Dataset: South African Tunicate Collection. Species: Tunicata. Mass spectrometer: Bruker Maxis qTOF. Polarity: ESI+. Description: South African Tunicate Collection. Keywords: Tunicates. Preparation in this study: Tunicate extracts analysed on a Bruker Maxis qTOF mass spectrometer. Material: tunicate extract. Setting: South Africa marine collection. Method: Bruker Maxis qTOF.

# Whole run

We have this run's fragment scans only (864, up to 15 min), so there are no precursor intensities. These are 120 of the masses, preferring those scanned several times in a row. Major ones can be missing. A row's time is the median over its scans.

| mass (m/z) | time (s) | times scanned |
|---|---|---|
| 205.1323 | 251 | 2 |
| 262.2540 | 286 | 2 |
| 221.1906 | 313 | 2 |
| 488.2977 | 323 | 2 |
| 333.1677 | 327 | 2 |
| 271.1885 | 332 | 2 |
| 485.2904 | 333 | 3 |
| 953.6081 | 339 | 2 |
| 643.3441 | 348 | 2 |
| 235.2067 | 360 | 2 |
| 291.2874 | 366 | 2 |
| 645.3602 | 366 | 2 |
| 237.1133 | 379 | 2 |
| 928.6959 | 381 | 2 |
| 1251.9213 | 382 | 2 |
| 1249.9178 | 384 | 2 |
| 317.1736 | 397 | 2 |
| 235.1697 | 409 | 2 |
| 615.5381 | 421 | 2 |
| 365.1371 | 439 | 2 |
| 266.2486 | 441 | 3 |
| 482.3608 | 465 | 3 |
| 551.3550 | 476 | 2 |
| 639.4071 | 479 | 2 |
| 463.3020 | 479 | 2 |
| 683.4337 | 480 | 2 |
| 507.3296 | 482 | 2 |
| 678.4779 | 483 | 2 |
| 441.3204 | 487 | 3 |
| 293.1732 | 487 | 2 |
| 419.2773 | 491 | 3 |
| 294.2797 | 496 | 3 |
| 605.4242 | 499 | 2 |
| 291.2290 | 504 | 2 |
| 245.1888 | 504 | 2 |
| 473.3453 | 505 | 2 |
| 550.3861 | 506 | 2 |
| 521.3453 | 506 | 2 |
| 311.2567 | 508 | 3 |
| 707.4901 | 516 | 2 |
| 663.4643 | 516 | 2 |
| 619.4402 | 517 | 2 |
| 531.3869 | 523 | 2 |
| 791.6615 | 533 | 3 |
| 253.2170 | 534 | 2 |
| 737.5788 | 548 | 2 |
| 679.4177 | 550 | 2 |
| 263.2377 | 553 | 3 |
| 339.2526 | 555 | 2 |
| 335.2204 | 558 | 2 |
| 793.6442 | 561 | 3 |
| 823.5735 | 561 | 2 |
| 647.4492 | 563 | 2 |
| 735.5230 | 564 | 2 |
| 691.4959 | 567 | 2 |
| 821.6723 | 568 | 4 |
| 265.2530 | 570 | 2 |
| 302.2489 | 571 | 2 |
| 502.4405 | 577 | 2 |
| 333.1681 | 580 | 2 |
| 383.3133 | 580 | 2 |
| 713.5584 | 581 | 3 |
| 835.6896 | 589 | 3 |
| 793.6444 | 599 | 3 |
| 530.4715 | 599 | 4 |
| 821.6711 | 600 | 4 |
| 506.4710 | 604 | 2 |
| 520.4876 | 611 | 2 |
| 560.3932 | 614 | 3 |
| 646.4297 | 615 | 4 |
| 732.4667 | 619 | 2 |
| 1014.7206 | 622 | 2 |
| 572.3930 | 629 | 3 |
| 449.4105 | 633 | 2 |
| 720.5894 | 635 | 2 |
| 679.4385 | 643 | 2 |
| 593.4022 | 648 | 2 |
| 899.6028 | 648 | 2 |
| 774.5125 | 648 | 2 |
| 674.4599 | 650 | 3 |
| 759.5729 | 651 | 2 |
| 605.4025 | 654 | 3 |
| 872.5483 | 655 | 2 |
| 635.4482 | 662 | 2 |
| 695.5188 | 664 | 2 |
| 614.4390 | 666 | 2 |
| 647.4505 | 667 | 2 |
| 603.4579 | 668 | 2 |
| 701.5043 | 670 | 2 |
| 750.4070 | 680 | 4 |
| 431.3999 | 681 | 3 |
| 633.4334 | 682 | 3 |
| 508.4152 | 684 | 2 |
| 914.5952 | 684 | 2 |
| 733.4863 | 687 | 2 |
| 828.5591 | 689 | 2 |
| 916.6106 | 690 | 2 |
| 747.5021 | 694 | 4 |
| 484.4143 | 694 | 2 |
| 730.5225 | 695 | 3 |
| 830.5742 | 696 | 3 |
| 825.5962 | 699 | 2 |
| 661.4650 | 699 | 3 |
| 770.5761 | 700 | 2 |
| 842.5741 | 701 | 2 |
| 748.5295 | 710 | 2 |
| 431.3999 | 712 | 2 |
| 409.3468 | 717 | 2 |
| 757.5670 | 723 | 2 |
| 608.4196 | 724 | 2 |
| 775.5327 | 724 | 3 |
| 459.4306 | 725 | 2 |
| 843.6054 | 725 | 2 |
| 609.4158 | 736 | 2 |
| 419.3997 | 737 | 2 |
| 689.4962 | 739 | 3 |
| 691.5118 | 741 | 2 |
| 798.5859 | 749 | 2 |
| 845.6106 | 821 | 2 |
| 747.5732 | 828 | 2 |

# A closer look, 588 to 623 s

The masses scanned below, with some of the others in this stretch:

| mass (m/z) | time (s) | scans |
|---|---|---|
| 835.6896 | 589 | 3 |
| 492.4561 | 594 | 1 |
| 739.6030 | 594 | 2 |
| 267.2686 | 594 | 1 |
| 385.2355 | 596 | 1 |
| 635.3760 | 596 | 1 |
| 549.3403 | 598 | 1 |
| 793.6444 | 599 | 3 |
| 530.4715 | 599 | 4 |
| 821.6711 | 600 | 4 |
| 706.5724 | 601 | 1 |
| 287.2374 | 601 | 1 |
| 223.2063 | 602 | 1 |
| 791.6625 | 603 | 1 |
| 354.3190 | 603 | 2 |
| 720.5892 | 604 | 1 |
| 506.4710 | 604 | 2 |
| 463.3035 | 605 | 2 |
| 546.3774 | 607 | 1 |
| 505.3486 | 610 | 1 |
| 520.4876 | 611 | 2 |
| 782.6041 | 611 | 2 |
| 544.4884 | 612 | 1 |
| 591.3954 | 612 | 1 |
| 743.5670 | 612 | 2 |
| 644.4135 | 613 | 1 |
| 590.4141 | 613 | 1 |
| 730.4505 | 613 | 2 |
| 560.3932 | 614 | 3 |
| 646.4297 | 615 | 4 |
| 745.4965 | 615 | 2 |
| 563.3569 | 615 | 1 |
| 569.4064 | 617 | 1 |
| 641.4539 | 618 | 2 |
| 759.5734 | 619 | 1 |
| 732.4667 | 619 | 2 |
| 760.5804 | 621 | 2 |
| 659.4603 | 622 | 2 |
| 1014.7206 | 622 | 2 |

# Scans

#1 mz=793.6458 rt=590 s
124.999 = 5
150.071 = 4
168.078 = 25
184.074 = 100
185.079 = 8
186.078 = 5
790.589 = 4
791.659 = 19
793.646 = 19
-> Best ion formula, uncertain: C43H90N2O8P+. This scan alone may not settle the call. Estimated probability 0.74.
Peak assignments:
- 124.999 = C4HN2O3+
- 168.078 = C5H15NO3P+
- 184.074 = C5H15NO4P+
- 793.646 = precursor

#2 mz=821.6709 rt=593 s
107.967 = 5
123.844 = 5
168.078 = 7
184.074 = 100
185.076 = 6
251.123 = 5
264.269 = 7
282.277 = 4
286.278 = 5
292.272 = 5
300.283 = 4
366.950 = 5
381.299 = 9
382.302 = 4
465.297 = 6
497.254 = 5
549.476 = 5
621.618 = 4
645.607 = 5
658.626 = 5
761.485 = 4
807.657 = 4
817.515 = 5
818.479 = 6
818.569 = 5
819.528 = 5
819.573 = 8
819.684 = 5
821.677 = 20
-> Best ion formula, uncertain: C45H94N2O8P+. Estimated probability 0.65.
Peak assignments:
- 168.078 = C5H15NO3P+
- 184.074 = C5H15NO4P+
- 264.269 = C18H34N+
- 282.277 = C18H36NO+
- 465.297 = C23H46O7P+
- 658.626 = C40H85NO3P+
- 807.657 = C44H92N2O8P+ (loss of CH2)
- 821.677 = precursor

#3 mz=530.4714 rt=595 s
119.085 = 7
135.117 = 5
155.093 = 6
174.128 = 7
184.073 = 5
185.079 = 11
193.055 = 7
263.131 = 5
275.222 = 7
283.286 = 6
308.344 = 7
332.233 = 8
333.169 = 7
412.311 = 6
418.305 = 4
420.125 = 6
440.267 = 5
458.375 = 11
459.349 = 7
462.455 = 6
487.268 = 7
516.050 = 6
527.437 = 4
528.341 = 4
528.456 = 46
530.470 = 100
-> By mass alone: 174.128 C12H16N+, 119.085 C9H11+. Formula: undetermined. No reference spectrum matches.

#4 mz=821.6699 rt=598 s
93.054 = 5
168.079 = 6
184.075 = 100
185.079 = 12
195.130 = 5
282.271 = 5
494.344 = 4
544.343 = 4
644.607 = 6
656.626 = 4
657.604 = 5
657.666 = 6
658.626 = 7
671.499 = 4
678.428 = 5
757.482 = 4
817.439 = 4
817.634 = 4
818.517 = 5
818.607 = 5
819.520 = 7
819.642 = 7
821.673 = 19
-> Likely formula C45H90NO8P ([M+NH4]+, ion C45H94N2O8P+). Estimated probability 0.75.
Peak assignments:
- 93.054 = C3H9O3+
- 168.079 = C5H15NO3P+
- 658.626 = C40H85NO3P+
- 821.673 = precursor

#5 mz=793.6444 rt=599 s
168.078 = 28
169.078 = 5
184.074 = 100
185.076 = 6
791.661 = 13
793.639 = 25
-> Best ion formula, uncertain: C43H90N2O8P+. Estimated probability 0.65.
Peak assignments:
- 168.078 = C5H15NO3P+
- 184.074 = C5H15NO4P+
- 793.639 = precursor

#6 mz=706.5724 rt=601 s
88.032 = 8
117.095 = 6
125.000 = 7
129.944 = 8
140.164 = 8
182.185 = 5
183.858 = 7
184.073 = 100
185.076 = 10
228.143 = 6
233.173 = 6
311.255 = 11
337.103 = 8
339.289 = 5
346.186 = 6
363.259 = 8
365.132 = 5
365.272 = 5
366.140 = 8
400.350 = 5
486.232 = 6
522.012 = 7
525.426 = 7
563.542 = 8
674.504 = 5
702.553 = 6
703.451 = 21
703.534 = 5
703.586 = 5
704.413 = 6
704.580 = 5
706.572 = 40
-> ether phosphatidylcholine; PC O-31:0; C39H80NO7P; [M+H]+.
Peak assignments:
- 125.000 = C2H6O4P+
- 184.073 = C5H15NO4P+
- 339.289 = C21H39O3+
- 525.426 = C28H62O6P+
- 563.542 = C37H71O3+
- 706.572 = precursor

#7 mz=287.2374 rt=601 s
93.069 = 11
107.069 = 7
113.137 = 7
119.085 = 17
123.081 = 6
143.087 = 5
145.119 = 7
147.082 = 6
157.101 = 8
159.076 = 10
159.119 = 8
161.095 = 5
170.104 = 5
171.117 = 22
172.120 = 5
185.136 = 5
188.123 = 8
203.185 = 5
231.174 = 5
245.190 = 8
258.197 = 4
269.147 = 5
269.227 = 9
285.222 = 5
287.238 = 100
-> Ion formula C20H31O+; adduct and structure open. Estimated probability 0.97.
Peak assignments:
- 93.069 = C7H9+
- 119.085 = C9H11+
- 123.081 = C8H11O+
- 147.082 = C10H11O+
- 157.101 = C12H13+
- 171.117 = C13H15+
- 231.174 = C16H23O+ (loss of C4H8)
- 245.190 = C17H25O+ (loss of C3H6)
- 269.227 = C20H29+ (loss of H2O)
- 287.238 = precursor

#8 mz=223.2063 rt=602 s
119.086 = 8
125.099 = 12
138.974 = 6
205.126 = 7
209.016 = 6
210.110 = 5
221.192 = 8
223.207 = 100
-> Best ion formula, uncertain: C15H27O+.

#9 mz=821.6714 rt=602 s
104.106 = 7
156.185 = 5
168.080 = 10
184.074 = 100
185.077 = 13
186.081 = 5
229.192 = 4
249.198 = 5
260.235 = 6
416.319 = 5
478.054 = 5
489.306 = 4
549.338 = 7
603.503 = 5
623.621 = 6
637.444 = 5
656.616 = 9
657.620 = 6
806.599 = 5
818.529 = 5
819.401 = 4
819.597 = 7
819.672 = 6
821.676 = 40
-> Best ion formula, uncertain: C45H94N2O8P+. Estimated probability 0.73.
Peak assignments:
- 104.106 = C5H14NO+
- 168.080 = C12H10N+
- 184.074 = C5H15NO4P+
- 229.192 = C12H25N2O2+
- 416.319 = C26H42NO3+
- 821.676 = precursor

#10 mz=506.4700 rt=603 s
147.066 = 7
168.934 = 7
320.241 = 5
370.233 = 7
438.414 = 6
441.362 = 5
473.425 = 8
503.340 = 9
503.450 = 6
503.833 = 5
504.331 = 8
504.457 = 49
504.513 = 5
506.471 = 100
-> Tentative formulas, best first: C36H60N+ 0.12. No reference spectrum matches.

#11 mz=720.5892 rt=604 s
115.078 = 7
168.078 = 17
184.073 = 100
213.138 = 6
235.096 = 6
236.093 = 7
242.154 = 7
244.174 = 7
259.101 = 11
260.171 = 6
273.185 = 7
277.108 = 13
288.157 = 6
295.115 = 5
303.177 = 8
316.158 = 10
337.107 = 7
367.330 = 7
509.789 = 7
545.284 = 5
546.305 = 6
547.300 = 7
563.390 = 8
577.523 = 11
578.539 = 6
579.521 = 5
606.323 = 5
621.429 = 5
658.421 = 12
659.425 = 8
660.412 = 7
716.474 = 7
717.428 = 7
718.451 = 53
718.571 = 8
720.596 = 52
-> ether phosphatidylcholine; PC O-32:0; C40H82NO7P; [M+H]+.
Peak assignments:
- 168.078 = C5H15NO3P+
- 184.073 = C5H15NO4P+
- 235.096 = C13H15O4+
- 242.154 = C16H20NO+
- 273.185 = C18H25O2+
- 288.157 = C10H27NO6P+
- 577.523 = C37H69O4+
- 720.596 = precursor

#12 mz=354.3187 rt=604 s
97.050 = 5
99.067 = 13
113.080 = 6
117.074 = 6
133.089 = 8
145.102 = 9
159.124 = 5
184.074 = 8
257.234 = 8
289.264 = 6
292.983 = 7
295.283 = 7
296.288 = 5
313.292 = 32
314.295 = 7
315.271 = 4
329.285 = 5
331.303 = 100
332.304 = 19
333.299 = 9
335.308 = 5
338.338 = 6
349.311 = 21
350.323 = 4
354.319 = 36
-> By mass alone: 145.102 C11H13+, 97.050 C3H5N4+. Formula: undetermined. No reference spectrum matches.

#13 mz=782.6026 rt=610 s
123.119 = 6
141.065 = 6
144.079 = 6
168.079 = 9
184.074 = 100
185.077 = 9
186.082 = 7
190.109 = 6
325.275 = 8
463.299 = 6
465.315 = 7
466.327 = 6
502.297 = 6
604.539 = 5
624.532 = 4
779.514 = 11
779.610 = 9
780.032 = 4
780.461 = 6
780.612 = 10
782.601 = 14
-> Best ion formula, uncertain: C45H85NO7P+. Estimated probability 0.79.
Peak assignments:
- 168.079 = C5H15NO3P+
- 184.074 = C5H15NO4P+
- 325.275 = C20H37O3+
- 465.315 = C27H46O4P+
- 466.327 = C23H49NO6P+
- 502.297 = C25H45NO7P+
- 604.539 = C35H75NO4P+
- 624.532 = C34H75NO6P+
- 782.601 = precursor

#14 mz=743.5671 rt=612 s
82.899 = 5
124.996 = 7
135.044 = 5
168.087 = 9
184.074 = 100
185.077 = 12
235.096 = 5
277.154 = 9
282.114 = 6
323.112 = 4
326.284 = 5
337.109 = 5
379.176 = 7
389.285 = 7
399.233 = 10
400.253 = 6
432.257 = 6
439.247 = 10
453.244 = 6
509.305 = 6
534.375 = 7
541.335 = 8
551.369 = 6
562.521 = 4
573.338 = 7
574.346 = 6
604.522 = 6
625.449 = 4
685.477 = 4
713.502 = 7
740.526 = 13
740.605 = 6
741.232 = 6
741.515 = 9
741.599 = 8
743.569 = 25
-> A weak lead: SM 36:3;O3, C41H79N2O7P, [M+H]+. Estimated probability 0.58.
Peak assignments:
- 135.044 = C8H7O2+
- 184.074 = C5H15NO4P+
- 235.096 = C13H15O4+
- 277.154 = C15H21N2O3+
- 282.114 = C17H16NO3+
- 326.284 = C23H36N+
- 562.521 = C36H68NO3+
- 743.569 = precursor

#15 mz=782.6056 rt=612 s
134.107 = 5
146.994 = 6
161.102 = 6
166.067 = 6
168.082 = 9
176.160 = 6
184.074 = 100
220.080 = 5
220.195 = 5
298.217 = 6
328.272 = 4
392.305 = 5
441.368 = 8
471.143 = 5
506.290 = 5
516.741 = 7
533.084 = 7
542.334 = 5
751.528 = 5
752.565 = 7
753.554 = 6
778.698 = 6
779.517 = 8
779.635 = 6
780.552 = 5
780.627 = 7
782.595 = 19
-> Best ion formula, uncertain: C45H85NO7P+. Estimated probability 0.75. Class: Glycerophospholipids.
Peak assignments:
- 168.082 = C12H10N+
- 184.074 = C5H15NO4P+
- 298.217 = C20H28NO+
- 752.565 = C43H79NO7P+ (loss of C2H6)

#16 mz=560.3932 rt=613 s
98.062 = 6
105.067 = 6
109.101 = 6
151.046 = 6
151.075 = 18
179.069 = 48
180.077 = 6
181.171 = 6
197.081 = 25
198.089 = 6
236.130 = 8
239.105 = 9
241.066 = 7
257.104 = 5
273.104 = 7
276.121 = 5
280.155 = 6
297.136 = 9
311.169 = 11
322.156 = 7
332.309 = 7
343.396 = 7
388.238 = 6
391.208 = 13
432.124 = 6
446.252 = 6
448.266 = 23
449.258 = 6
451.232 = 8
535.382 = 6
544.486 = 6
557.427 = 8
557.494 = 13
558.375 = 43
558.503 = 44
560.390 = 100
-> Best ion formula, uncertain: C31H55NNaO6+. This scan alone may not settle the call. Estimated probability 0.68.
Peak assignments:
- 98.062 = C5H8NO+
- 109.101 = C8H13+
- 151.075 = C9H11O2+
- 197.081 = C10H13O4+
- 198.089 = C11H13NNaO+
- 236.130 = C13H18NO3+
- 257.104 = C12H17O6+
- 276.121 = C13H19NNaO4+
- 391.208 = C20H32NaO6+
- 446.252 = C23H37NNaO6+
- 448.266 = C23H39NNaO6+
- 560.390 = precursor

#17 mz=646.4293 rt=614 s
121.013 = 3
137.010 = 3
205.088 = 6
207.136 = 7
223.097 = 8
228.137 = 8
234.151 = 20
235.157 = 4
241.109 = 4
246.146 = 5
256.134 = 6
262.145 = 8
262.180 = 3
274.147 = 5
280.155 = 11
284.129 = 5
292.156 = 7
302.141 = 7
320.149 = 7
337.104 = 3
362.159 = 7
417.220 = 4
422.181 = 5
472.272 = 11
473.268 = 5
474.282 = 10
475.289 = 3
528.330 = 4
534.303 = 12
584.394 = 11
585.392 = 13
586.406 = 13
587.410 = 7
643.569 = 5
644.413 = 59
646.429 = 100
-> Best ion formula, uncertain: C35H61NNaO8+. This scan alone may not settle the call. Estimated probability 0.63.
Peak assignments:
- 121.013 = C3H5O5+
- 205.088 = C12H13O3+
- 207.136 = C11H20NaO2+
- 223.097 = C12H15O4+
- 228.137 = C13H19NNaO+
- 234.151 = C14H20NO2+
- 241.109 = C12H17O5+
- 246.146 = C13H21NNaO2+
- 256.134 = C16H18NO2+
- 262.145 = C15H20NO3+
- 284.129 = C17H18NO3+
- 292.156 = C16H22NO4+
- 302.141 = C17H20NO4+
- 362.159 = C17H25NNaO6+
- 422.181 = C19H29NNaO8+
- 474.282 = C25H41NNaO6+
- 528.330 = C29H47NNaO6+
- 534.303 = C27H45NNaO8+
- 586.406 = C33H57NNaO6+ (loss of C2H4O2)
- 646.429 = precursor

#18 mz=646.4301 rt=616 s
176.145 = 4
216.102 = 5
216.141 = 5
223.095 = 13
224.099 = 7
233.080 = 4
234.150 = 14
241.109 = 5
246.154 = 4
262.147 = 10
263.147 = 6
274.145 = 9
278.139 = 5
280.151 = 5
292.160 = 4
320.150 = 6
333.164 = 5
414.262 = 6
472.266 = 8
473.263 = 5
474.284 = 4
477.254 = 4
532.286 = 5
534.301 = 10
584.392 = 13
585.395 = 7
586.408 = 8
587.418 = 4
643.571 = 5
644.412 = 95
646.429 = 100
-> Best ion formula, uncertain: C35H61NNaO8+. This scan alone may not settle the call.

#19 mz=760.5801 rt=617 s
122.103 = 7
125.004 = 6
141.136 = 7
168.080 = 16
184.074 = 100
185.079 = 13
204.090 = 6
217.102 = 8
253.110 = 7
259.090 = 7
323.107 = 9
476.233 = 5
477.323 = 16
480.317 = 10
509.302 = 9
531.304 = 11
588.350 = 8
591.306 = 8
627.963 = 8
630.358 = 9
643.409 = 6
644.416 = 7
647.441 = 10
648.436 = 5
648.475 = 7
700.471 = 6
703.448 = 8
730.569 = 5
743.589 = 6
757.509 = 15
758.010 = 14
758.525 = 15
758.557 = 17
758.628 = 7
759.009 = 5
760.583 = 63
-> Likely formula C42H82NO8P ([M+H]+, ion C42H83NO8P+). Estimated probability 0.77.
Peak assignments:
- 168.080 = C5H15NO3P+
- 184.074 = C5H15NO4P+
- 217.102 = C17H13+
- 760.583 = precursor

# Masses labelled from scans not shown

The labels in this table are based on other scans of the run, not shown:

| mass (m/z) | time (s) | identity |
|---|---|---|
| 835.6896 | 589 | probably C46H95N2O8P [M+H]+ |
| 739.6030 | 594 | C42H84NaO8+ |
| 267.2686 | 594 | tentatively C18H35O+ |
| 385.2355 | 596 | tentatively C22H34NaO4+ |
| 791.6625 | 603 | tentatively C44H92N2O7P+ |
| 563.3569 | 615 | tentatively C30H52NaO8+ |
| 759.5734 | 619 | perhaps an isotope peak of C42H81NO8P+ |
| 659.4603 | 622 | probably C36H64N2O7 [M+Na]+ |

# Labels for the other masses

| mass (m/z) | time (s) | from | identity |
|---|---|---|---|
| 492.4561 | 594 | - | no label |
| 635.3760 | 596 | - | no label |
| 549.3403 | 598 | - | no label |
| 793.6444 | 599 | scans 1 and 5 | tentatively C43H90N2O8P+ |
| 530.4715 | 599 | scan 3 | no label |
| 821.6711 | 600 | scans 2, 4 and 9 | probably C45H90NO8P [M+NH4]+ |
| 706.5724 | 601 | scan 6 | PC O-31:0, C39H80NO7P [M+H]+ |
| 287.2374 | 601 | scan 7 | C20H31O+ |
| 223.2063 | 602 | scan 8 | tentatively C15H27O+ |
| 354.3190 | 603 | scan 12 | no label |
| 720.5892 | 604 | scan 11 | PC O-32:0, C40H82NO7P [M+H]+ |
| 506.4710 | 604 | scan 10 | no label |
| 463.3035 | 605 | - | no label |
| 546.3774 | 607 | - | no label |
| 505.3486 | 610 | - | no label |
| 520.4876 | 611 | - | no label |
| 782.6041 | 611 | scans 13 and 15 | tentatively C45H85NO7P+ |
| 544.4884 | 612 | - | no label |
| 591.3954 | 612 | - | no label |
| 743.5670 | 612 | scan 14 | tentatively SM 36:3;O3, C41H79N2O7P [M+H]+ |
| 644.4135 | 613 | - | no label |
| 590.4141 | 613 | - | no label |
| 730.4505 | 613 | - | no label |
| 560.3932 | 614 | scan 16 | tentatively C31H55NNaO6+ |
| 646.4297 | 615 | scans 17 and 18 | tentatively C35H61NNaO8+ |
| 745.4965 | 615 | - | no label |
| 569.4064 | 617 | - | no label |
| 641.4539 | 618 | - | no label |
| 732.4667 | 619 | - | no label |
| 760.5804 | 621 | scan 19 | probably C42H82NO8P [M+H]+ |
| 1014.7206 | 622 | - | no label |